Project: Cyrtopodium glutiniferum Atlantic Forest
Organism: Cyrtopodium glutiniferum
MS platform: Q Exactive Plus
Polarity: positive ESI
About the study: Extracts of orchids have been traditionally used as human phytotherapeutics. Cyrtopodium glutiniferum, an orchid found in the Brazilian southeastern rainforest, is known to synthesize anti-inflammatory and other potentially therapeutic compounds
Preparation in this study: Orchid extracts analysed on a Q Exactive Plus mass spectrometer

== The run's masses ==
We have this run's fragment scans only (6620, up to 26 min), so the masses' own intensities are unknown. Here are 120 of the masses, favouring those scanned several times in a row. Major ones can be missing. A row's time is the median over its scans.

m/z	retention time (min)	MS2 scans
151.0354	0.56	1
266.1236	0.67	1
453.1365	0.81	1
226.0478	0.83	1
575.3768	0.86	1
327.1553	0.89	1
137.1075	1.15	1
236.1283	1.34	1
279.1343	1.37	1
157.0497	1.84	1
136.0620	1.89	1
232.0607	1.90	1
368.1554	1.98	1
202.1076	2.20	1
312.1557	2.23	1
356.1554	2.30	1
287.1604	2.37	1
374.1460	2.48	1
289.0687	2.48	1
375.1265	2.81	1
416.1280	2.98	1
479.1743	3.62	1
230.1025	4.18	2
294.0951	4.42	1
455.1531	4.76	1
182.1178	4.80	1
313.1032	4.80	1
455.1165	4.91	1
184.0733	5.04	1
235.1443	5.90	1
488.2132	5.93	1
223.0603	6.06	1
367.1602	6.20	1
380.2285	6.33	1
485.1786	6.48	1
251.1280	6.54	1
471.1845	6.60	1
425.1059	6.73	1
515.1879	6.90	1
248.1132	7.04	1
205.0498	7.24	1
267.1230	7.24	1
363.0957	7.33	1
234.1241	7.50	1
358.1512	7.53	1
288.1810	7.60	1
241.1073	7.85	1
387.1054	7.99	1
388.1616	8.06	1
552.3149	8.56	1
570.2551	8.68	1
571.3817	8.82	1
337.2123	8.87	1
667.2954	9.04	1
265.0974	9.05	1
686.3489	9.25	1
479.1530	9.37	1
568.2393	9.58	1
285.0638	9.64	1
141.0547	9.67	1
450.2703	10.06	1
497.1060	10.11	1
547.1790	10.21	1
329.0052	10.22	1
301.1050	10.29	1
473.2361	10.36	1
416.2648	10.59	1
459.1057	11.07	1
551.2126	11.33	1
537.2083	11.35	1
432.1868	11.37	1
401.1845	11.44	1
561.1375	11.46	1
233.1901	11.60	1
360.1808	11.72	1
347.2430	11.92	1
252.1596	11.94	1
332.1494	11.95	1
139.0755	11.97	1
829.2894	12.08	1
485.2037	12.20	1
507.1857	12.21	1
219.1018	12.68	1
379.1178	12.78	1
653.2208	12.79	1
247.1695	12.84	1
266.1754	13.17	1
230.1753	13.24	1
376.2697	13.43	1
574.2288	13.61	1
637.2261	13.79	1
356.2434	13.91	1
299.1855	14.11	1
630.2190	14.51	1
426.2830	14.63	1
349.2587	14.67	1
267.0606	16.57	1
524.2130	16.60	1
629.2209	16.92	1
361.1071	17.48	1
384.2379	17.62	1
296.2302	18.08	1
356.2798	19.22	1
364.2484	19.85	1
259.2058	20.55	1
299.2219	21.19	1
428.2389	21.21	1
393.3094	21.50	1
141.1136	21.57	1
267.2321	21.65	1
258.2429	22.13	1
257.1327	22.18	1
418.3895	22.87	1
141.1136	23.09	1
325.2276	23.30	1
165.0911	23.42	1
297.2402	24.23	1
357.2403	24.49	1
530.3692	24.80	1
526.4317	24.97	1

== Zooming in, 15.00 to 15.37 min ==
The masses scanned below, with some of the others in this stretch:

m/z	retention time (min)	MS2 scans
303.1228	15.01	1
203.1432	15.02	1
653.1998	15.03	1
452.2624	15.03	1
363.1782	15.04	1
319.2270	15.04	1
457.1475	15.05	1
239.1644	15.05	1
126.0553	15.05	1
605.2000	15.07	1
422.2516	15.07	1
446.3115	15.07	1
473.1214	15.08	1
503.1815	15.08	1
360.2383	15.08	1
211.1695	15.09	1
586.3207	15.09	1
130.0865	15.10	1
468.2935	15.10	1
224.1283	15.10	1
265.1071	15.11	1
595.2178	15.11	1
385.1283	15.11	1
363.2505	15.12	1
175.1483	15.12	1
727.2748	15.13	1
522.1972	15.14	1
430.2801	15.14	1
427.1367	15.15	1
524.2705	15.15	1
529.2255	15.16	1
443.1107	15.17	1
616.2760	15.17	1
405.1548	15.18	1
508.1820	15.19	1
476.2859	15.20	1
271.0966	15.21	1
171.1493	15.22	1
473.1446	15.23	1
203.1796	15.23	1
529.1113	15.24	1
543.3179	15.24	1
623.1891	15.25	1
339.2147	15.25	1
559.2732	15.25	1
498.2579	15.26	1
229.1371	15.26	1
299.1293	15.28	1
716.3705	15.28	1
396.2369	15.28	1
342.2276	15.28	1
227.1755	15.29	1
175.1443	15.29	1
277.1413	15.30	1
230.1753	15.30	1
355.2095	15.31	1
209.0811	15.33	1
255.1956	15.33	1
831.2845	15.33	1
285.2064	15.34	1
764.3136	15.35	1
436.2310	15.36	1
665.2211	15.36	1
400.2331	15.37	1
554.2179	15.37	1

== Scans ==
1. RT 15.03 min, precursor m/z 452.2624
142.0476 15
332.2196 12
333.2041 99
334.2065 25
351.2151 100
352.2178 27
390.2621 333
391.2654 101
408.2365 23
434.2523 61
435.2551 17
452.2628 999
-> Likely formula C22H39NO7 ([M+Na]+, ion C22H39NNaO7+).

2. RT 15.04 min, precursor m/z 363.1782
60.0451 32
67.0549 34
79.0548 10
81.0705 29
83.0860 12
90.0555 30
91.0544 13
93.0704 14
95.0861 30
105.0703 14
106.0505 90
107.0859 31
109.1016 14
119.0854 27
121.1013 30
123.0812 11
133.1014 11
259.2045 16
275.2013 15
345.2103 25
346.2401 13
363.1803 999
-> Fragment formulas: 107.0859 C8H11+, 67.0549 C5H7+. Best ion formula, uncertain: C20H27O6+.

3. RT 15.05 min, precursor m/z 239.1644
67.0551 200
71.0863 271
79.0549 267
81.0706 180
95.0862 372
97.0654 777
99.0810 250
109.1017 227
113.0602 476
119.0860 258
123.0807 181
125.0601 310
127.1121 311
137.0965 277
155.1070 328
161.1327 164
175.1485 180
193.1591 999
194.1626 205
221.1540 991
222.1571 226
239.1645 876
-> Ion formula C14H23O3+; adduct and structure open.

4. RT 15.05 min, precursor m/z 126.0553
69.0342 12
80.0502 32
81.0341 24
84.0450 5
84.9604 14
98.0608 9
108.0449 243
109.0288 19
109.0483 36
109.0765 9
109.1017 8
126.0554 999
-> Fragment formulas: 108.0449 C6H6NO+, 80.0502 C5H6N+. Ion formula C6H8NO2+; adduct and structure open.

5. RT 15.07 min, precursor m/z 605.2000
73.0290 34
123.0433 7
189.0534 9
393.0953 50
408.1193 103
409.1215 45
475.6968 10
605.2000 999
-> Likely formula C31H34O11 ([M+Na]+, ion C31H34NaO11+).
Chance of each structure for C31H34O11 [M+Na]+:
buddlenol A, COc1cc(C(O)C(CO)Oc2c(OC)cc(C3Oc4c(OC)cc(C=CC=O)cc4C3CO)cc2OC)ccc1O (0.48)
other (0.52)

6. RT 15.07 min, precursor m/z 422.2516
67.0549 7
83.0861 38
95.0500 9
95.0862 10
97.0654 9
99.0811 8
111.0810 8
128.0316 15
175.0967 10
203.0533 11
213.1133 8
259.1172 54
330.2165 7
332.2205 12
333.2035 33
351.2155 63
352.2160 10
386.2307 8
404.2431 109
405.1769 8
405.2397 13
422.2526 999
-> Precursor loses H2O to 404.2431. Assigned ions: 404.2431 C21H35NNaO5+, 351.2155 C18H32NaO5+, 259.1172 C10H20NaO6+. Best ion formula, uncertain: C21H37NNaO6+.

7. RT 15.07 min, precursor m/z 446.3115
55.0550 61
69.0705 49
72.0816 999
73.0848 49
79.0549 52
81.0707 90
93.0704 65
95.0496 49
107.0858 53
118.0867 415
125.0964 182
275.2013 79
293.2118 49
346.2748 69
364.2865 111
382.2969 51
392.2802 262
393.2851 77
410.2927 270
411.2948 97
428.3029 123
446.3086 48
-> Precursor loses H2O to 428.3029, 2 H2O to 410.2927, 3 H2O to 392.2802. Likely formula C23H43NO7 ([M+H]+, ion C23H44NO7+).

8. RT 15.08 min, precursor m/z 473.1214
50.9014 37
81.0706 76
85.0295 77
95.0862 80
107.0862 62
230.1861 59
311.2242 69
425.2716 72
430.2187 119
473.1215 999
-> Best ion formula, uncertain: C22H26KO9+. This ion alone may not settle the call.

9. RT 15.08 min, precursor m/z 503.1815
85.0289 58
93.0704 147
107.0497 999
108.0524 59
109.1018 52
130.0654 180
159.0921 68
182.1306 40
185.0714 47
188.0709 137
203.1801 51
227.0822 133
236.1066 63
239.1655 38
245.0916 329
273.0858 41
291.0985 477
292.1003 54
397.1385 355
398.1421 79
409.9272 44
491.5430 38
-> Likely formula C28H26N2O7 ([M+H]+, ion C28H27N2O7+). Likely class: Carboxylic acids and derivatives.

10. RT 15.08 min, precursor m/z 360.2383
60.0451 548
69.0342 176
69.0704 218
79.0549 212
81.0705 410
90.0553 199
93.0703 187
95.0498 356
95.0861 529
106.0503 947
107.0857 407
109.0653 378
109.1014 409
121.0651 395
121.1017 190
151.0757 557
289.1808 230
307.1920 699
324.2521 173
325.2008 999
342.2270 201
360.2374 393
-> Peaks explained: 307.1920 C18H27O4+, 106.0503 C3H8NO3+. Best ion formula, uncertain: C18H34NO6+.

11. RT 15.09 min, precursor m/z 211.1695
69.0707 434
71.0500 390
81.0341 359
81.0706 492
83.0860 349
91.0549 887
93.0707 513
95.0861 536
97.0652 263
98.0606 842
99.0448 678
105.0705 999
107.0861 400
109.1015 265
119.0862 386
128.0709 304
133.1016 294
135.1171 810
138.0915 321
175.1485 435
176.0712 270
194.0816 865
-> Fragment formulas: 135.1171 C10H15+, 105.0705 C8H9+, 99.0448 C5H7O2+, 91.0549 C7H7+. Likely formula C13H22O2 ([M+H]+, ion C13H23O2+).

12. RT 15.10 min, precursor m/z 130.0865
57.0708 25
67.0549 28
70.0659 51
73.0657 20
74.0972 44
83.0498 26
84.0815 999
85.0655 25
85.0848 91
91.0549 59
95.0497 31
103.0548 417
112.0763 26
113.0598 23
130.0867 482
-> Likely formula C6H11NO2 ([M+H]+, ion C6H12NO2+).

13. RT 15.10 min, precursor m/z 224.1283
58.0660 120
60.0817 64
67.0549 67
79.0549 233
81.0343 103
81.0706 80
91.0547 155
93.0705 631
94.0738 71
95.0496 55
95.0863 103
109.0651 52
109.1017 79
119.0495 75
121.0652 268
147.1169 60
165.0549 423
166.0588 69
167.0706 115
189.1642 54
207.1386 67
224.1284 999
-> Ion formula C12H18NO3+; adduct and structure open.
Chance of each structure for C12H18NO3 [M]+:
tyrosine betaine, C[N+](C)(C)C(Cc1ccc(O)cc1)C(=O)O (0.10)
C[N+](C)(C)CC(OC(=O)O)c1ccccc1 (in silico) (0.05)
other (0.85)

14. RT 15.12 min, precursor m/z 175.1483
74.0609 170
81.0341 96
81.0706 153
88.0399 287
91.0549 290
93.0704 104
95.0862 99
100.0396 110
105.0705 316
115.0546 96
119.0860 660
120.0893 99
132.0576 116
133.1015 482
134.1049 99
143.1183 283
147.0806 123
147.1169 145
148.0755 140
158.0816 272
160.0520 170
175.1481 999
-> Ion formula C13H19+; adduct and structure open.

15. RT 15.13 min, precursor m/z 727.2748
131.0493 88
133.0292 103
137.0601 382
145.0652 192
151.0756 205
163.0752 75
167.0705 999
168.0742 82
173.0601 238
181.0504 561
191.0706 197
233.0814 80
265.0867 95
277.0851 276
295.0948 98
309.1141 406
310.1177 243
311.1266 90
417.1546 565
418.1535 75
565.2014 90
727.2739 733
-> Low-mass fragments fit 131.0493 C9H7O+.

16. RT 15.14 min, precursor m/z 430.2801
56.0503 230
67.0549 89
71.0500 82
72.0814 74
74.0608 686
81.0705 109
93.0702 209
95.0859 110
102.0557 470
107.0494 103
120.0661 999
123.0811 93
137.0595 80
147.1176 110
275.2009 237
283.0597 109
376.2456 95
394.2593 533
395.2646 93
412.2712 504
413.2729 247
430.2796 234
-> Likely formula C22H39NO7 ([M+H]+, ion C22H40NO7+).

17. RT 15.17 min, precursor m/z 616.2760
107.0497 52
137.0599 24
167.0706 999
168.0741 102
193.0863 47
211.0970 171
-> Low-mass fragments fit 107.0497 C7H7O+. Candidate ion formulas, none certain: C32H42NO11+ 0.73.

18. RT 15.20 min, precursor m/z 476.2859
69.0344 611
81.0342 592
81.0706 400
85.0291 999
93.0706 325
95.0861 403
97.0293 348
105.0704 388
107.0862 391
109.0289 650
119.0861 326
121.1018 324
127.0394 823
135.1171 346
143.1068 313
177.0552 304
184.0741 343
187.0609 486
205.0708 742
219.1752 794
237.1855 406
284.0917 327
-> Low-mass fragments fit 127.0394 C6H7O3+, 109.0289 C6H5O2+, 95.0861 C7H11+, 85.0291 C4H5O2+, 81.0342 C5H5O+.

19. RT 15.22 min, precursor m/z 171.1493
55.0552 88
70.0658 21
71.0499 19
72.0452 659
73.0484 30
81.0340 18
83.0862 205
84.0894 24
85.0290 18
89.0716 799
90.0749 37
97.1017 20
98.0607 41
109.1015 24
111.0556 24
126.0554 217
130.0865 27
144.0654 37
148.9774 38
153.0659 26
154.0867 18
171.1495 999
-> Likely formula C9H18N2O ([M+H]+, ion C9H19N2O+).
Chance of each structure for C9H18N2O [M+H]+:
3-Cyclohexyl-1,1-dimethylurea, CN(C)C(=O)NC1CCCCC1 (0.20)
other (0.80)

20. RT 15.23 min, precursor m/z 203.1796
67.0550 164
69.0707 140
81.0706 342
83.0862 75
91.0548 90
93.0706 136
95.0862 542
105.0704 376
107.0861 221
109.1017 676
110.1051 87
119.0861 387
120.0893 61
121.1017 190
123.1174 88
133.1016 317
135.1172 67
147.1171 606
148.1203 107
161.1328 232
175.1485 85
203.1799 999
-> Fragments: 147.1171 C11H15+, 109.1017 C8H13+, 95.0862 C7H11+. Ion formula C15H23+; adduct and structure open.

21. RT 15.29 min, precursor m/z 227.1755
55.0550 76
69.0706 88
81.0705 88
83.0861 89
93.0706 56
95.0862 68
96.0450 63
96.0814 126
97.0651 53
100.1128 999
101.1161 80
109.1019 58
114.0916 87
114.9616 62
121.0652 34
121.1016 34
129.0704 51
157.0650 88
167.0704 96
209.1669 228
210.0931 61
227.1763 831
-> Peaks explained: 100.1128 C6H14N+, 96.0814 C6H10N+, 83.0861 C6H11+. Best ion formula, uncertain: C12H23N2O2+.

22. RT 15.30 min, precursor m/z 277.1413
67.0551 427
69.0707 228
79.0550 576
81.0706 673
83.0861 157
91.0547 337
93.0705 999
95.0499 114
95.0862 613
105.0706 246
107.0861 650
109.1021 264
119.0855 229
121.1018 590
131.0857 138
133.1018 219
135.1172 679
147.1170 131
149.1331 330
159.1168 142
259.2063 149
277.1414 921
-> Fragment formulas: 135.1172 C10H15+, 93.0705 C7H9+, 81.0706 C6H9+. Likely formula C14H22O4 ([M+Na]+, ion C14H22NaO4+).

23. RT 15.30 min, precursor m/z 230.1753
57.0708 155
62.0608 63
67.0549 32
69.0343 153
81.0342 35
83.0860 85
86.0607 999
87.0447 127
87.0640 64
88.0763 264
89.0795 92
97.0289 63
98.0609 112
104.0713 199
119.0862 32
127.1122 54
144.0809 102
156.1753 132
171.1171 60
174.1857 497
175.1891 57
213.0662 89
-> Assigned ions: 174.1857 C10H24NO+, 88.0763 C4H10NO+, 86.0607 C4H8NO+. Likely formula C12H23NO3 ([M+H]+, ion C12H24NO3+).

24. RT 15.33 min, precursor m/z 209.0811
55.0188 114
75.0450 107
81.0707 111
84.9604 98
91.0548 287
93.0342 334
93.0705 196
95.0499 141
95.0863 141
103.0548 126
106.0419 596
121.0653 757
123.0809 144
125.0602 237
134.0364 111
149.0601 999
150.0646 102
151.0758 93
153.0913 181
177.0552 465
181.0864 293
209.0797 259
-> Ion formula C11H13O4+; adduct and structure open.

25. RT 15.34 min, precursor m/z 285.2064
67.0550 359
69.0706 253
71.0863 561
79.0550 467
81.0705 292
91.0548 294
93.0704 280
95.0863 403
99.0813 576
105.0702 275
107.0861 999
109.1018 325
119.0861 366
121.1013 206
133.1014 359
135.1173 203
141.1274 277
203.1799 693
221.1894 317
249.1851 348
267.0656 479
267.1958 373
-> Assigned ions: 203.1799 C15H23+, 107.0861 C8H11+, 99.0813 C6H11O+. Likely formula C16H28O4 ([M+H]+, ion C16H29O4+).

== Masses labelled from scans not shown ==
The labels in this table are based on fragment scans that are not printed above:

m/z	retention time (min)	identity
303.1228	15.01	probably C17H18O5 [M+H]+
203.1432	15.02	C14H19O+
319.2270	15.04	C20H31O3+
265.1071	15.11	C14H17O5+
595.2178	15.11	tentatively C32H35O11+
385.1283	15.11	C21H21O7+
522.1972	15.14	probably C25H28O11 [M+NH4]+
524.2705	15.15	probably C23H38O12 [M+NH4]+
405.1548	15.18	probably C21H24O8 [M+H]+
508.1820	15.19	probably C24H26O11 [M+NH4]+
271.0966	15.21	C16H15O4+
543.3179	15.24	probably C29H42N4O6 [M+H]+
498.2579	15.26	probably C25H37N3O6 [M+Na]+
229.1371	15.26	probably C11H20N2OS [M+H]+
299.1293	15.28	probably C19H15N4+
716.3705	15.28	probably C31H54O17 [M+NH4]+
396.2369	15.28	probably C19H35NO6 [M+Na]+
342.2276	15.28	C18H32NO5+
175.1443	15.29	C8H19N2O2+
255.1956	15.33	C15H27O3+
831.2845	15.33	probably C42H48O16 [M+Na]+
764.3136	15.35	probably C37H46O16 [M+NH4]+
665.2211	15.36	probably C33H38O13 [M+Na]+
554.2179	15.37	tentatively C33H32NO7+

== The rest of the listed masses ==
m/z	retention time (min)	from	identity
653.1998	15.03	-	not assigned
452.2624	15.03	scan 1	probably C22H39NO7 [M+Na]+
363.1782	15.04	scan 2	tentatively C20H27O6+
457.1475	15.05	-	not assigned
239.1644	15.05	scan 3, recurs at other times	C14H23O3+ (perhaps background, or a peak's tail)
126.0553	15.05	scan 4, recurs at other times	C6H8NO2+ (perhaps background, or a peak's tail)
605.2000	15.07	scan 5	probably C31H34O11 [M+Na]+
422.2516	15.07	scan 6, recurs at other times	tentatively C21H37NNaO6+ (perhaps background, or a peak's tail)
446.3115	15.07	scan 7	probably C23H43NO7 [M+H]+
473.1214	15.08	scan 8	tentatively C22H26KO9+
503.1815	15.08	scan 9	probably C28H26N2O7 [M+H]+
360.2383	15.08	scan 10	tentatively C18H34NO6+
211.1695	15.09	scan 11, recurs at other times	probably C13H22O2 [M+H]+ (perhaps background, or a peak's tail)
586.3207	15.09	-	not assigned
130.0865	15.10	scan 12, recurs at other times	probably C6H11NO2 [M+H]+ (perhaps background, or a peak's tail)
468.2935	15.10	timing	probably [M+Na]+ of the molecule that gives 446.3115 (C23H43NO7)
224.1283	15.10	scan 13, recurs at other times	C12H18NO3+ (perhaps background, or a peak's tail)
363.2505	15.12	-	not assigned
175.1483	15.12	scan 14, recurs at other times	C13H19+ (perhaps background, or a peak's tail)
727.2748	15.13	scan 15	not assigned
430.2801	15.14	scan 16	probably C22H39NO7 [M+H]+
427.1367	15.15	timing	probably [M+Na]+ of the molecule that gives 405.1548 (C21H24O8)
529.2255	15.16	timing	probably [M+Na]+ of the molecule that gives 524.2705 (C23H38O12)
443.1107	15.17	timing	probably [M+K]+ of the molecule that gives 405.1548 (C21H24O8)
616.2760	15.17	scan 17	not assigned
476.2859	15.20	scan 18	not assigned
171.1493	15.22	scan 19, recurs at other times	probably C9H18N2O [M+H]+ (perhaps background, or a peak's tail)
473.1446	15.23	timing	probably [M+H-H2O]+ of the molecule that gives 508.1820 (C24H26O11)
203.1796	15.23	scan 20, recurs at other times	C15H23+ (perhaps background, or a peak's tail)
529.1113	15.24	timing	probably [M+K]+ of the molecule that gives 508.1820 (C24H26O11)
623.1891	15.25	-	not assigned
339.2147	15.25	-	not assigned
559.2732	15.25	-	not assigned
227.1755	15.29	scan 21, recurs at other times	tentatively C12H23N2O2+ (perhaps background, or a peak's tail)
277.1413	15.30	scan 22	probably C14H22O4 [M+Na]+
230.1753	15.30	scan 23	probably C12H23NO3 [M+H]+
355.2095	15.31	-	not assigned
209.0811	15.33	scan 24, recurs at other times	C11H13O4+ (perhaps background, or a peak's tail)
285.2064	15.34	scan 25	probably C16H28O4 [M+H]+
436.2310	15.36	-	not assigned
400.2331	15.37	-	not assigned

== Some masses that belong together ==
- At 15.07 min, 2 masses probably come from one molecule, C23H43NO7: 446.3115 [M+H]+ and 468.2935 [M+Na]+.
- At 15.15 min, 2 masses probably come from one molecule, C23H38O12: 524.2705 [M+NH4]+ and 529.2255 [M+Na]+.
- At 15.18 min, 3 masses probably come from one molecule, C21H24O8: 405.1548 [M+H]+, 427.1367 [M+Na]+ and 443.1107 [M+K]+.
- At 15.19 min, 3 masses probably come from one molecule, C24H26O11: 508.1820 [M+NH4]+, 529.1113 [M+K]+ and 473.1446 [M+H-H2O]+.